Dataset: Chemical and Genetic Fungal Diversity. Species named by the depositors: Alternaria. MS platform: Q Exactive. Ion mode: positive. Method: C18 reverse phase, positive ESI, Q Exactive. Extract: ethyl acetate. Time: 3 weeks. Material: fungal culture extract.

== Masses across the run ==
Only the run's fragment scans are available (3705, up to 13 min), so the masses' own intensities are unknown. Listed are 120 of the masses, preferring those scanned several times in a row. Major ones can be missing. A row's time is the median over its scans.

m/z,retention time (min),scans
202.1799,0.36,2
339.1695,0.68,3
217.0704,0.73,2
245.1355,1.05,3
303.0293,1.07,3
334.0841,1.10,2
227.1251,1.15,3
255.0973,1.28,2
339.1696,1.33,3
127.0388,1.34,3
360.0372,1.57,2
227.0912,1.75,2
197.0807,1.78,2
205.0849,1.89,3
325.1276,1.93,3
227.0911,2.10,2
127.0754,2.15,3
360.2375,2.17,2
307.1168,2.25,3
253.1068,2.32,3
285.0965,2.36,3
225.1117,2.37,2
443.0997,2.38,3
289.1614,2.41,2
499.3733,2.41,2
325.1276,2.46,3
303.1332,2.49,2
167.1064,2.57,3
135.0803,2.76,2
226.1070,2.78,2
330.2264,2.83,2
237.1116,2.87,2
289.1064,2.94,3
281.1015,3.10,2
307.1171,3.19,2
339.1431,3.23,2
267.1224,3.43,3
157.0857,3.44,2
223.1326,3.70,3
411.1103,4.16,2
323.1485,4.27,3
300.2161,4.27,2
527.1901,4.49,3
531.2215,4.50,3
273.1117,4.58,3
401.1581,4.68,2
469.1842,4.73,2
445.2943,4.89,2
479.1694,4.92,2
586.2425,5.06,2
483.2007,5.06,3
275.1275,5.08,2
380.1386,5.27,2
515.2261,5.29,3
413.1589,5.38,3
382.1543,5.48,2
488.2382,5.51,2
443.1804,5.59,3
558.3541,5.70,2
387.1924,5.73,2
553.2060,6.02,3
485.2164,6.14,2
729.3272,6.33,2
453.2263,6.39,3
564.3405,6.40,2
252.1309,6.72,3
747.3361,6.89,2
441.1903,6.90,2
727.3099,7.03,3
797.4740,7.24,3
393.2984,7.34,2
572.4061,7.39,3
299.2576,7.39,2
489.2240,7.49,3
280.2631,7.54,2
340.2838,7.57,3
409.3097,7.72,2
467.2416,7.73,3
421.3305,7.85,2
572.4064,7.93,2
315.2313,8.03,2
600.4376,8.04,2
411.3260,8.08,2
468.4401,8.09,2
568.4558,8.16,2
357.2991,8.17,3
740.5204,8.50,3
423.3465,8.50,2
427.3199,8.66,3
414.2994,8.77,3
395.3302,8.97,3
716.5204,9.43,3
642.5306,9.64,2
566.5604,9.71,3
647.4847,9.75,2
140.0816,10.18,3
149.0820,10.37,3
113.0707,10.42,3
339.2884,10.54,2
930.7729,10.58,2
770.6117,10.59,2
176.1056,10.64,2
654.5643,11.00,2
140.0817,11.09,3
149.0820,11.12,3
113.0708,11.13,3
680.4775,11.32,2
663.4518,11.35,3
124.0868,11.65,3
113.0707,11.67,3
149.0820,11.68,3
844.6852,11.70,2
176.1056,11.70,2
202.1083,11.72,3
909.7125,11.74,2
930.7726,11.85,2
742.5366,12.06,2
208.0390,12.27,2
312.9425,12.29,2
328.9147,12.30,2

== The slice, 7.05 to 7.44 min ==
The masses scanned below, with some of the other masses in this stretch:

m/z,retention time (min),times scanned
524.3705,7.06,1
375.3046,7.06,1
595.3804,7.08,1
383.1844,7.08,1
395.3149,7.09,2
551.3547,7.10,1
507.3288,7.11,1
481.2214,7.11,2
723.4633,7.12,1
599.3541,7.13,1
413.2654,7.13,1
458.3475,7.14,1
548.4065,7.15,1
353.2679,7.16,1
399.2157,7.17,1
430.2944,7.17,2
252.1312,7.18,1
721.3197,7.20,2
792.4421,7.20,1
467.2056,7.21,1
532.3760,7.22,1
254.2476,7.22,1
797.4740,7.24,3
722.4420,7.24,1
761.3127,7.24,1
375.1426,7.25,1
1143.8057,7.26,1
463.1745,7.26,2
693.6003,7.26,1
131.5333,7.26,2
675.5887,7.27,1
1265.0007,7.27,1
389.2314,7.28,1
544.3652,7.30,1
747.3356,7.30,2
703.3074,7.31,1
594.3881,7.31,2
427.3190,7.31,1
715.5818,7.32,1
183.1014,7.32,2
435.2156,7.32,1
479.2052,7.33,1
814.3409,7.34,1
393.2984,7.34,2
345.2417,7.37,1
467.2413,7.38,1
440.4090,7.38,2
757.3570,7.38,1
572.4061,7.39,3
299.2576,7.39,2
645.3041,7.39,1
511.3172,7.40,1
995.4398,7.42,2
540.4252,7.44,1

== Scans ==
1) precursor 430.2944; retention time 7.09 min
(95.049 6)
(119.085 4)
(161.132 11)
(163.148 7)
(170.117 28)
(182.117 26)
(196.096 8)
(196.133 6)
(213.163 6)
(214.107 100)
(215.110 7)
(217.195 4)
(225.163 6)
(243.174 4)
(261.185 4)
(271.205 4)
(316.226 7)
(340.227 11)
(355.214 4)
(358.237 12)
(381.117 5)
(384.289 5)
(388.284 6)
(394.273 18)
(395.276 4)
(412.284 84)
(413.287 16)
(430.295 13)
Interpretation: C26H39NO4, [M+H]+, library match (level 2). SMILES CCC(C)c1c(O)c(C(=O)C2C3C(C)CC(C)CC3C=CC2C2(C)OC2C)c(O)n1C.
Peak formulas, by exact mass:
  430.295 = precursor
  412.284 = C26H38NO3+
  394.273 = C26H36NO2+
  388.284 = C24H38NO3+
  384.289 = C25H38NO2+
  358.237 = C22H32NO3+ from *C1C=CC2CC(C)CC(C)C2C1C(=O)c1c(O)c(C(C)CC)n(C)c1O
  340.227 = C22H30NO2+
  316.226 = C20H30NO2+
  261.185 = C17H25O2+ from *C(=O)C1C2C(C)CC(C)CC2C=CC1C1(C)OC1C
  243.174 = C17H23O+
  225.163 = C17H21+
  217.195 = C16H25+
  214.107 = C10H16NO4+
  213.163 = C16H21+
  196.133 = C11H18NO2+
  196.096 = C10H14NO3+ from *C(=O)c1c(O)c(C(C)CC)n(C)c1O
  182.117 = C10H16NO2+
  170.117 = C9H16NO2+ from *c1c(O)c(C(C)CC)n(C)c1O
  163.148 = C12H19+
  161.132 = C12H17+
  119.085 = C9H11+

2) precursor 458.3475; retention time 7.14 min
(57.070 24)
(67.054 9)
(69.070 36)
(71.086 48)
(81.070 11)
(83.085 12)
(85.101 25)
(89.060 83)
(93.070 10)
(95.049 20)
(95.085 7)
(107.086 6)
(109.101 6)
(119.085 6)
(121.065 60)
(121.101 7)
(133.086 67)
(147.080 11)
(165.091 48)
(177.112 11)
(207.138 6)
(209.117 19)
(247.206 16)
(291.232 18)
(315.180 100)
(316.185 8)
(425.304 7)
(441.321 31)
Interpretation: The ion is C25H48NO6+.
Peak formulas, by exact mass:
  441.321 = C25H45O6+
  315.180 = C16H27O6+
  247.206 = C17H27O+
  209.117 = C12H17O3+
  207.138 = C13H19O2+
  165.091 = C10H13O2+
  147.080 = C10H11O+
  121.101 = C9H13+
  121.065 = C8H9O+
  119.085 = C9H11+
  109.101 = C8H13+
  107.086 = C8H11+
  95.085 = C7H11+
  95.049 = C6H7O+
  93.070 = C7H9+
  85.101 = C6H13+
  83.085 = C6H11+
  81.070 = C6H9+
  71.086 = C5H11+
  69.070 = C5H9+
  67.054 = C5H7+
  57.070 = C4H9+

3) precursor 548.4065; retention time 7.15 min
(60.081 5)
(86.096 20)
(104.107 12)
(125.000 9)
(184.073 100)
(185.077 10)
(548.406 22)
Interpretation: Formula C29H58NO6P ([M+H]+), rings plus double bonds: 2. No structure assigned.
Peak formulas, by exact mass:
  548.406 = precursor
  184.073 = C5H15NO4P+
  125.000 = C2H6O4P+
  104.107 = C5H14NO+
  86.096 = C5H12N+
  60.081 = C3H10N+

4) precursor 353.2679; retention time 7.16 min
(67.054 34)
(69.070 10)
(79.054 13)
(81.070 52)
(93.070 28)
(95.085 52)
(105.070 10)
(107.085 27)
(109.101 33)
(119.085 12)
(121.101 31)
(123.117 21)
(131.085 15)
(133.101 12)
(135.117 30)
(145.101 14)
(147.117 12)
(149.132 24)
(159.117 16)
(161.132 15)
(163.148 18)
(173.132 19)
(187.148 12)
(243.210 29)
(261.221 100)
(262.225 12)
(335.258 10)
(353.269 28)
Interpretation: [M+H]+ of MG 18:3, C21H36O4.
Peak formulas, by exact mass:
  353.269 = precursor
  335.258 = C21H35O3+
  261.221 = C18H29O+
  243.210 = C18H27+
  187.148 = C14H19+
  173.132 = C13H17+
  163.148 = C12H19+
  161.132 = C12H17+
  159.117 = C12H15+
  149.132 = C11H17+
  147.117 = C11H15+
  145.101 = C11H13+
  135.117 = C10H15+
  133.101 = C10H13+
  131.085 = C10H11+
  123.117 = C9H15+
  121.101 = C9H13+
  119.085 = C9H11+
  109.101 = C8H13+
  107.085 = C8H11+
  105.070 = C8H9+
  95.085 = C7H11+
  93.070 = C7H9+
  81.070 = C6H9+
  79.054 = C6H7+
  69.070 = C5H9+
  67.054 = C5H7+

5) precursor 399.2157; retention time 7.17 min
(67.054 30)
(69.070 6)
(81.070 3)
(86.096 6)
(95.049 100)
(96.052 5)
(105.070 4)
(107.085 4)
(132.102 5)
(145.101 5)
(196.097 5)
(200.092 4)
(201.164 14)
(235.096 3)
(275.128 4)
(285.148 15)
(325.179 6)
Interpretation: C24H31O5+; most likely C24H30O5 as [M+H]+. No structure assigned.
Peak formulas, by exact mass:
  325.179 = C21H25O3+
  285.148 = C18H21O3+
  201.164 = C15H21+
  145.101 = C11H13+
  95.049 = C6H7O+
  69.070 = C5H9+
  67.054 = C5H7+
Chance of each structure for C24H30O5 [M+H]+:
  Dihydrotrichodermolide, CC=CC=CC(=O)CC1=C(C)C(=O)C2(C)OC(=O)C1(C)C2CC(=O)CCC=CC, p=41%
  not listed, p=59%

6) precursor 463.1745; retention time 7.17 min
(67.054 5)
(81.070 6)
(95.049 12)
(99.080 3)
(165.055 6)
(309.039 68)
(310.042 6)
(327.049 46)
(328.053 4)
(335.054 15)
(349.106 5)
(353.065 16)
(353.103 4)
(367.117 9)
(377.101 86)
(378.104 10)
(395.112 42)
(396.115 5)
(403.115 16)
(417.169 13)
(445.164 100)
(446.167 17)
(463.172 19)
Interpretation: Best ion formula, uncertain: C27H27O7+.
Peak formulas, by exact mass:
  463.172 = precursor
  445.164 = C27H25O6+
  417.169 = C26H25O5+
  395.112 = C22H19O7+
  377.101 = C22H17O6+
  367.117 = C21H19O6+
  353.065 = C19H13O7+
  349.106 = C21H17O5+
  335.054 = C19H11O6+
  327.049 = C17H11O7+
  309.039 = C17H9O6+
  165.055 = C9H9O3+
  95.049 = C6H7O+
  81.070 = C6H9+
  67.054 = C5H7+

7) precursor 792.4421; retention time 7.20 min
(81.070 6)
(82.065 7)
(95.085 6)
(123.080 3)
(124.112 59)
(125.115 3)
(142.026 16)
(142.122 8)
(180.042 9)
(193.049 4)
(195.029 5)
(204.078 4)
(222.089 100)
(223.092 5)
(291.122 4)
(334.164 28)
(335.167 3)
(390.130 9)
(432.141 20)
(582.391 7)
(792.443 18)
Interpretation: Best ion formula, uncertain: C44H62N3O10+. This ion alone may not settle the call.
Peak formulas, by exact mass:
  792.443 = precursor
  334.164 = C18H24NO5+
  222.089 = C12H14O4+•
  195.029 = C9H7O5+
  193.049 = C10H9O4+
  142.122 = C8H16NO+
  142.026 = C6H6O4+•
  124.112 = C8H14N+
  95.085 = C7H11+
  82.065 = C5H8N+
  81.070 = C6H9+

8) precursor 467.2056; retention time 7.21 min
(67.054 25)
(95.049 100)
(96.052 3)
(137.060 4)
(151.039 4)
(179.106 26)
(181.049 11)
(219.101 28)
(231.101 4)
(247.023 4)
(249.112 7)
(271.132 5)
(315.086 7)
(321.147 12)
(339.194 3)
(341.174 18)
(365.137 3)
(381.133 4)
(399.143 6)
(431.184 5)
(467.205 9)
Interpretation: The ion is C27H31O7+.
Peak formulas, by exact mass:
  467.205 = precursor
  431.184 = C27H27O5+
  399.143 = C22H23O7+
  381.133 = C22H21O6+
  341.174 = C21H25O4+
  321.147 = C21H21O3+
  315.086 = C17H15O6+
  271.132 = C17H19O3+
  249.112 = C14H17O4+
  231.101 = C14H15O3+
  219.101 = C13H15O3+
  181.049 = C9H9O4+
  179.106 = C11H15O2+
  137.060 = C8H9O2+
  95.049 = C6H7O+
  67.054 = C5H7+

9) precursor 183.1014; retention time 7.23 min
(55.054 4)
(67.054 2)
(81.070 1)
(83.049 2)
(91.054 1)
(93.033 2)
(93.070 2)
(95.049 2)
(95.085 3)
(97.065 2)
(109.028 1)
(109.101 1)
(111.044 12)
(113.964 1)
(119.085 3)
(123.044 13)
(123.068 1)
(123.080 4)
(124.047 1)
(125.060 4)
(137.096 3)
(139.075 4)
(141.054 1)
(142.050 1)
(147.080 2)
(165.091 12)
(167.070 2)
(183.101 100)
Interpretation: C10H15O3+; most likely C10H14O3 as [M+H]+. No structure assigned.
Peak formulas, by exact mass:
  183.101 = precursor
  167.070 = C9H11O3+
  165.091 = C10H13O2+
  147.080 = C10H11O+
  141.054 = C7H9O3+
  139.075 = C8H11O2+
  137.096 = C9H13O+
  125.060 = C7H9O2+
  123.080 = C8H11O+
  123.044 = C7H7O2+
  119.085 = C9H11+
  111.044 = C6H7O2+
  109.101 = C8H13+
  109.028 = C6H5O2+
  97.065 = C6H9O+
  95.085 = C7H11+
  95.049 = C6H7O+
  93.070 = C7H9+
  93.033 = C6H5O+
  91.054 = C7H7+
  83.049 = C5H7O+
  81.070 = C6H9+
  67.054 = C5H7+
  55.054 = C4H7+

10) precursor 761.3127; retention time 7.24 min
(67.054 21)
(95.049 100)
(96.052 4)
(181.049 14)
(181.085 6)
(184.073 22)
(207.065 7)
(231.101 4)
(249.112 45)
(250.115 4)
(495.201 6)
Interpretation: Fragments with one fitting formula: 95.049 C6H7O+, 67.054 C5H7+.

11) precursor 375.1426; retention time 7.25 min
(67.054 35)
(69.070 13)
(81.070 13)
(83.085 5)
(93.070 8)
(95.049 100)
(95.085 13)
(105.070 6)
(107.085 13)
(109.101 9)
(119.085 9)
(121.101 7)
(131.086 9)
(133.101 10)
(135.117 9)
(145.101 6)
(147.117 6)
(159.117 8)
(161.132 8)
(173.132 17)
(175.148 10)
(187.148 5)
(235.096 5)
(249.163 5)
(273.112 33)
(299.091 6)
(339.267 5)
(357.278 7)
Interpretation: Best ion formula, uncertain: C20H23O7+.
Peak formulas, by exact mass:
  299.091 = C17H15O5+
  273.112 = C16H17O4+
  235.096 = C13H15O4+
  187.148 = C14H19+
  175.148 = C13H19+
  173.132 = C13H17+
  161.132 = C12H17+
  159.117 = C12H15+
  147.117 = C11H15+
  145.101 = C11H13+
  135.117 = C10H15+
  133.101 = C10H13+
  131.086 = C10H11+
  121.101 = C9H13+
  119.085 = C9H11+
  109.101 = C8H13+
  107.085 = C8H11+
  105.070 = C8H9+
  95.085 = C7H11+
  95.049 = C6H7O+
  93.070 = C7H9+
  83.085 = C6H11+
  81.070 = C6H9+
  69.070 = C5H9+
  67.054 = C5H7+

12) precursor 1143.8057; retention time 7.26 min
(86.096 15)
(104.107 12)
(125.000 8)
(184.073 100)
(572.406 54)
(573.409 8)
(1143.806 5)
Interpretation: The ion at 572.406 would be the monomer if this is a proton-bound dimer. Fragments with one fitting formula: 104.107 C5H14NO+, 86.096 C5H12N+.

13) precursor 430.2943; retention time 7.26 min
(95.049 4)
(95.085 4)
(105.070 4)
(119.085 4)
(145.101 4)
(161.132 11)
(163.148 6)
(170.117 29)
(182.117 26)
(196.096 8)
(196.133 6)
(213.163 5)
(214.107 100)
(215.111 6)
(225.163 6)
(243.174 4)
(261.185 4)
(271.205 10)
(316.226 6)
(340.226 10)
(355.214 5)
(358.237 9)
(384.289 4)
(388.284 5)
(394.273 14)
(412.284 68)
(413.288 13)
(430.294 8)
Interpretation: [M+H]+ of C26H39NO4; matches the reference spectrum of O=C(c1c(O)c(C(C)CC)n(C)c1O)C1C2C(C)CC(C)CC2C=CC1C1(C)OC1C.
Peak formulas, by exact mass:
  430.294 = precursor
  412.284 = C26H38NO3+
  394.273 = C26H36NO2+
  388.284 = C24H38NO3+
  384.289 = C25H38NO2+
  358.237 = C22H32NO3+ from *C1C=CC2CC(C)CC(C)C2C1C(=O)c1c(O)c(C(C)CC)n(C)c1O
  340.226 = C22H30NO2+
  316.226 = C20H30NO2+
  261.185 = C17H25O2+ from *C(=O)C1C2C(C)CC(C)CC2C=CC1C1(C)OC1C
  243.174 = C17H23O+
  225.163 = C17H21+
  214.107 = C10H16NO4+
  213.163 = C16H21+
  196.133 = C11H18NO2+
  196.096 = C10H14NO3+ from *C(=O)c1c(O)c(C(C)CC)n(C)c1O
  182.117 = C10H16NO2+
  170.117 = C9H16NO2+ from *c1c(O)c(C(C)CC)n(C)c1O
  163.148 = C12H19+
  161.132 = C12H17+
  145.101 = C11H13+
  119.085 = C9H11+
  105.070 = C8H9+
  95.085 = C7H11+

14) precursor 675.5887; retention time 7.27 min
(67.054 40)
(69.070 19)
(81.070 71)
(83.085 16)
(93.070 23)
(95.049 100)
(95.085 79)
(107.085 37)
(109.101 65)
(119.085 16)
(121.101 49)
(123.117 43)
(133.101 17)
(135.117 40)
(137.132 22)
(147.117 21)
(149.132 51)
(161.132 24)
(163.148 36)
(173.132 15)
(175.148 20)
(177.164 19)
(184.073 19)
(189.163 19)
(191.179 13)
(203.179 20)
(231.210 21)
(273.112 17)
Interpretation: Ion C43H79O5+; neutral C43H78O5, RDBE 5; structure open.
Peak formulas, by exact mass:
  231.210 = C17H27+
  203.179 = C15H23+
  191.179 = C14H23+
  189.163 = C14H21+
  177.164 = C13H21+
  175.148 = C13H19+
  173.132 = C13H17+
  163.148 = C12H19+
  161.132 = C12H17+
  149.132 = C11H17+
  147.117 = C11H15+
  137.132 = C10H17+
  135.117 = C10H15+
  133.101 = C10H13+
  123.117 = C9H15+
  121.101 = C9H13+
  119.085 = C9H11+
  109.101 = C8H13+
  107.085 = C8H11+
  95.085 = C7H11+
  95.049 = C6H7O+
  93.070 = C7H9+
  83.085 = C6H11+
  81.070 = C6H9+
  69.070 = C5H9+
  67.054 = C5H7+

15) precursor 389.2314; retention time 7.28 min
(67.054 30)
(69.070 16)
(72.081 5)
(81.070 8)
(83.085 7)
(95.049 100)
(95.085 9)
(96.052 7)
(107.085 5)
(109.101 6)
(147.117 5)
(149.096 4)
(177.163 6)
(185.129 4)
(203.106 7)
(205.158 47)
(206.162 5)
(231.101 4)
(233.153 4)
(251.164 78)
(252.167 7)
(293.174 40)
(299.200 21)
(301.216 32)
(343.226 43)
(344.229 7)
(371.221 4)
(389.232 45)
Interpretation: The ion is C23H33O5+.
Peak formulas, by exact mass:
  389.232 = precursor
  371.221 = C23H31O4+
  343.226 = C22H31O3+
  301.216 = C20H29O2+
  299.200 = C20H27O2+
  293.174 = C17H25O4+
  251.164 = C15H23O3+
  233.153 = C15H21O2+
  231.101 = C14H15O3+
  205.158 = C14H21O+
  203.106 = C13H15O2+
  177.163 = C13H21+
  147.117 = C11H15+
  109.101 = C8H13+
  107.085 = C8H11+
  95.085 = C7H11+
  95.049 = C6H7O+
  83.085 = C6H11+
  81.070 = C6H9+
  69.070 = C5H9+
  67.054 = C5H7+

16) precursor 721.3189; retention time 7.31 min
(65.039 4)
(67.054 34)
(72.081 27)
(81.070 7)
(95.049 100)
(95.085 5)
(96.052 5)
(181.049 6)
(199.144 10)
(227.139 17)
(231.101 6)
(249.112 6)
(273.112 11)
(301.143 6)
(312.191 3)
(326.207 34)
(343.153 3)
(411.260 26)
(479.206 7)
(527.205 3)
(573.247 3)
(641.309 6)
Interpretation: Best ion formula, uncertain: C40H49O12+.
Peak formulas, by exact mass:
  641.309 = C39H45O8+
  479.206 = C28H31O7+
  301.143 = C18H21O4+
  273.112 = C16H17O4+
  249.112 = C14H17O4+
  231.101 = C14H15O3+
  181.049 = C9H9O4+
  95.085 = C7H11+
  95.049 = C6H7O+
  81.070 = C6H9+
  67.054 = C5H7+

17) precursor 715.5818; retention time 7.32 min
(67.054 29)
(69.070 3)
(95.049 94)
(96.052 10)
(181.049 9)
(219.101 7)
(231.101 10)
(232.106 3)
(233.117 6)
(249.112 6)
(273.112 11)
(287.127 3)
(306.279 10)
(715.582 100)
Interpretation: Tentative formulas, best first: C40H79N2O8+, score 0.76. Assuming C40H79N2O8+: fragments: 306.279 C20H36NO+, 273.112 C16H17O4+, 249.112 C14H17O4+, 233.117 C14H17O3+, 231.101 C14H15O3+, 219.101 C13H15O3+, 181.049 C9H9O4+, 95.049 C6H7O+, 67.054 C5H7+.

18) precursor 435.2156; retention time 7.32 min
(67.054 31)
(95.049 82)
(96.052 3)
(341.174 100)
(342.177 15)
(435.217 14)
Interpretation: Tentative formulas, best first: C27H31O5+, score 0.85; C19H35N2O7S+, score 0.14. Assuming C27H31O5+: fragments: 341.174 C21H25O4+, 95.049 C6H7O+, 67.054 C5H7+.

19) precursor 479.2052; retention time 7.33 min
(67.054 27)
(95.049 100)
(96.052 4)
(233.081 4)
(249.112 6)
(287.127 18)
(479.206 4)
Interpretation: The ion is C28H31O7+.
Peak formulas, by exact mass:
  479.206 = precursor
  287.127 = C17H19O4+
  249.112 = C14H17O4+
  95.049 = C6H7O+
  67.054 = C5H7+

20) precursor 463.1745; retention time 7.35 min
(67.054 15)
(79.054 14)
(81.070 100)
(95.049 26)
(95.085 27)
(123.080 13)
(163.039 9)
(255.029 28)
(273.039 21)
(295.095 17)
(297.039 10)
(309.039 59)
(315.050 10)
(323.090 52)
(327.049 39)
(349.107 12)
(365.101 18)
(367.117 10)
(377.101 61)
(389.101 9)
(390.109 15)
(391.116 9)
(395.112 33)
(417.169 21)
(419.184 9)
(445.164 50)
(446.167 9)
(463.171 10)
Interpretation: The ion is C27H27O7+.
Peak formulas, by exact mass:
  463.171 = precursor
  445.164 = C27H25O6+
  419.184 = C26H27O5+
  417.169 = C26H25O5+
  395.112 = C22H19O7+
  390.109 = C23H18O6+•
  389.101 = C23H17O6+
  377.101 = C22H17O6+
  367.117 = C21H19O6+
  365.101 = C21H17O6+
  349.107 = C21H17O5+
  327.049 = C17H11O7+
  323.090 = C19H15O5+
  315.050 = C16H11O7+
  309.039 = C17H9O6+
  297.039 = C16H9O6+
  295.095 = C18H15O4+
  273.039 = C14H9O6+
  163.039 = C9H7O3+
  123.080 = C8H11O+
  95.085 = C7H11+
  95.049 = C6H7O+
  81.070 = C6H9+
  79.054 = C6H7+
  67.054 = C5H7+

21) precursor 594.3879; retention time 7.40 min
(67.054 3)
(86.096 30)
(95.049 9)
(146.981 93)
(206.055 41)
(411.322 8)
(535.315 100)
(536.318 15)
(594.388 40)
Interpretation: C31H58NNaO6P+; most likely C31H58NO6P as [M+Na]+. No structure assigned.
Peak formulas, by exact mass:
  594.388 = precursor
  535.315 = C28H49NaO6P+
  206.055 = C5H14NNaO4P+
  146.981 = C2H5NaO4P+
  95.049 = C6H7O+
  86.096 = C5H12N+

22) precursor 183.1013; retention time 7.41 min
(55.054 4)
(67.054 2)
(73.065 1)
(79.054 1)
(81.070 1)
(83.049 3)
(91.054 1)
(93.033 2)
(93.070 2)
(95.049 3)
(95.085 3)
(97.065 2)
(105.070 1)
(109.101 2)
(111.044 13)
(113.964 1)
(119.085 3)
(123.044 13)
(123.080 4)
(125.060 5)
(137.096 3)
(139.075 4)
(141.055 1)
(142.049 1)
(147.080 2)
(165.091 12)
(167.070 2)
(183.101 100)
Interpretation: C10H15O3+; most likely C10H14O3 as [M+H]+. No structure assigned.
Peak formulas, by exact mass:
  183.101 = precursor
  167.070 = C9H11O3+
  165.091 = C10H13O2+
  147.080 = C10H11O+
  141.055 = C7H9O3+
  139.075 = C8H11O2+
  137.096 = C9H13O+
  125.060 = C7H9O2+
  123.080 = C8H11O+
  123.044 = C7H7O2+
  119.085 = C9H11+
  111.044 = C6H7O2+
  109.101 = C8H13+
  105.070 = C8H9+
  97.065 = C6H9O+
  95.085 = C7H11+
  95.049 = C6H7O+
  93.070 = C7H9+
  93.033 = C6H5O+
  91.054 = C7H7+
  83.049 = C5H7O+
  81.070 = C6H9+
  79.054 = C6H7+
  73.065 = C4H9O+
  67.054 = C5H7+
  55.054 = C4H7+

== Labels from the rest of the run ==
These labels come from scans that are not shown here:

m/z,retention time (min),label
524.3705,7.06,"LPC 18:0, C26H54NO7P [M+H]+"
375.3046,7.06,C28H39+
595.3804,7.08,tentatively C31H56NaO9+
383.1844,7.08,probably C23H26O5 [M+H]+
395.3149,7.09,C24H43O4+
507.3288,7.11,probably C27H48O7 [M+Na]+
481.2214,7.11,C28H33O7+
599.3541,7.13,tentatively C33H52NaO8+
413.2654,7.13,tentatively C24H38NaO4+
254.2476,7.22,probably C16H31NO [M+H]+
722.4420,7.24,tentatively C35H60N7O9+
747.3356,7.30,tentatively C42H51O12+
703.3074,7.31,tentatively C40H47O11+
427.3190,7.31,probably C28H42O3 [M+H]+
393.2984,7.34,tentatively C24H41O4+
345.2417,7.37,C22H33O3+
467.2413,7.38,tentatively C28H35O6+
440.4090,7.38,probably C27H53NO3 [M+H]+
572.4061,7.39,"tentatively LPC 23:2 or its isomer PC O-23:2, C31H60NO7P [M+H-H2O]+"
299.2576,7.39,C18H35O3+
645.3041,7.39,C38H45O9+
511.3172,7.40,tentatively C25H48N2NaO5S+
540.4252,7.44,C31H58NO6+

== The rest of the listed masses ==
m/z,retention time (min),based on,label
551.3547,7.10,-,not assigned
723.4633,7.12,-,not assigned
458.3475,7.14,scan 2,C25H48NO6+
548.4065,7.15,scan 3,probably C29H58NO6P [M+H]+
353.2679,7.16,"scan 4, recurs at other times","MG 18:3, C21H36O4 [M+H]+ (perhaps background, or a peak's tail)"
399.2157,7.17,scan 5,probably C24H30O5 [M+H]+
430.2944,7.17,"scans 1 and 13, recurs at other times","putatively CCC(C)c1c(O)c(C(=O)C2C3C(C)CC(C)CC3C=CC2C2(C)OC2C)c(O)n1C, C26H39NO4 [M+H]+ (perhaps background, or a peak's tail)"
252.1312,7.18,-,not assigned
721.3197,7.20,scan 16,tentatively C40H49O12+
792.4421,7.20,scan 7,tentatively C44H62N3O10+
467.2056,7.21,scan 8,C27H31O7+
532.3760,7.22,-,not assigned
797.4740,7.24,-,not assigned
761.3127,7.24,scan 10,not assigned
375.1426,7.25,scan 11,tentatively C20H23O7+
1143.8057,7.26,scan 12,not assigned
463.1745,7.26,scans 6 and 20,tentatively C27H27O7+
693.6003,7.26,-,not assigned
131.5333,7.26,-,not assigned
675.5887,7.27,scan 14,C43H79O5+
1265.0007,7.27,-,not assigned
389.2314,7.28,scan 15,C23H33O5+
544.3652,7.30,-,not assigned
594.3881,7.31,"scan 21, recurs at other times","probably C31H58NO6P [M+Na]+ (perhaps background, or a peak's tail)"
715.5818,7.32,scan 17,not assigned
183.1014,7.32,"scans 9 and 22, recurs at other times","probably C10H14O3 [M+H]+ (perhaps background, or a peak's tail)"
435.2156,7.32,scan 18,not assigned
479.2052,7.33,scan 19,C28H31O7+
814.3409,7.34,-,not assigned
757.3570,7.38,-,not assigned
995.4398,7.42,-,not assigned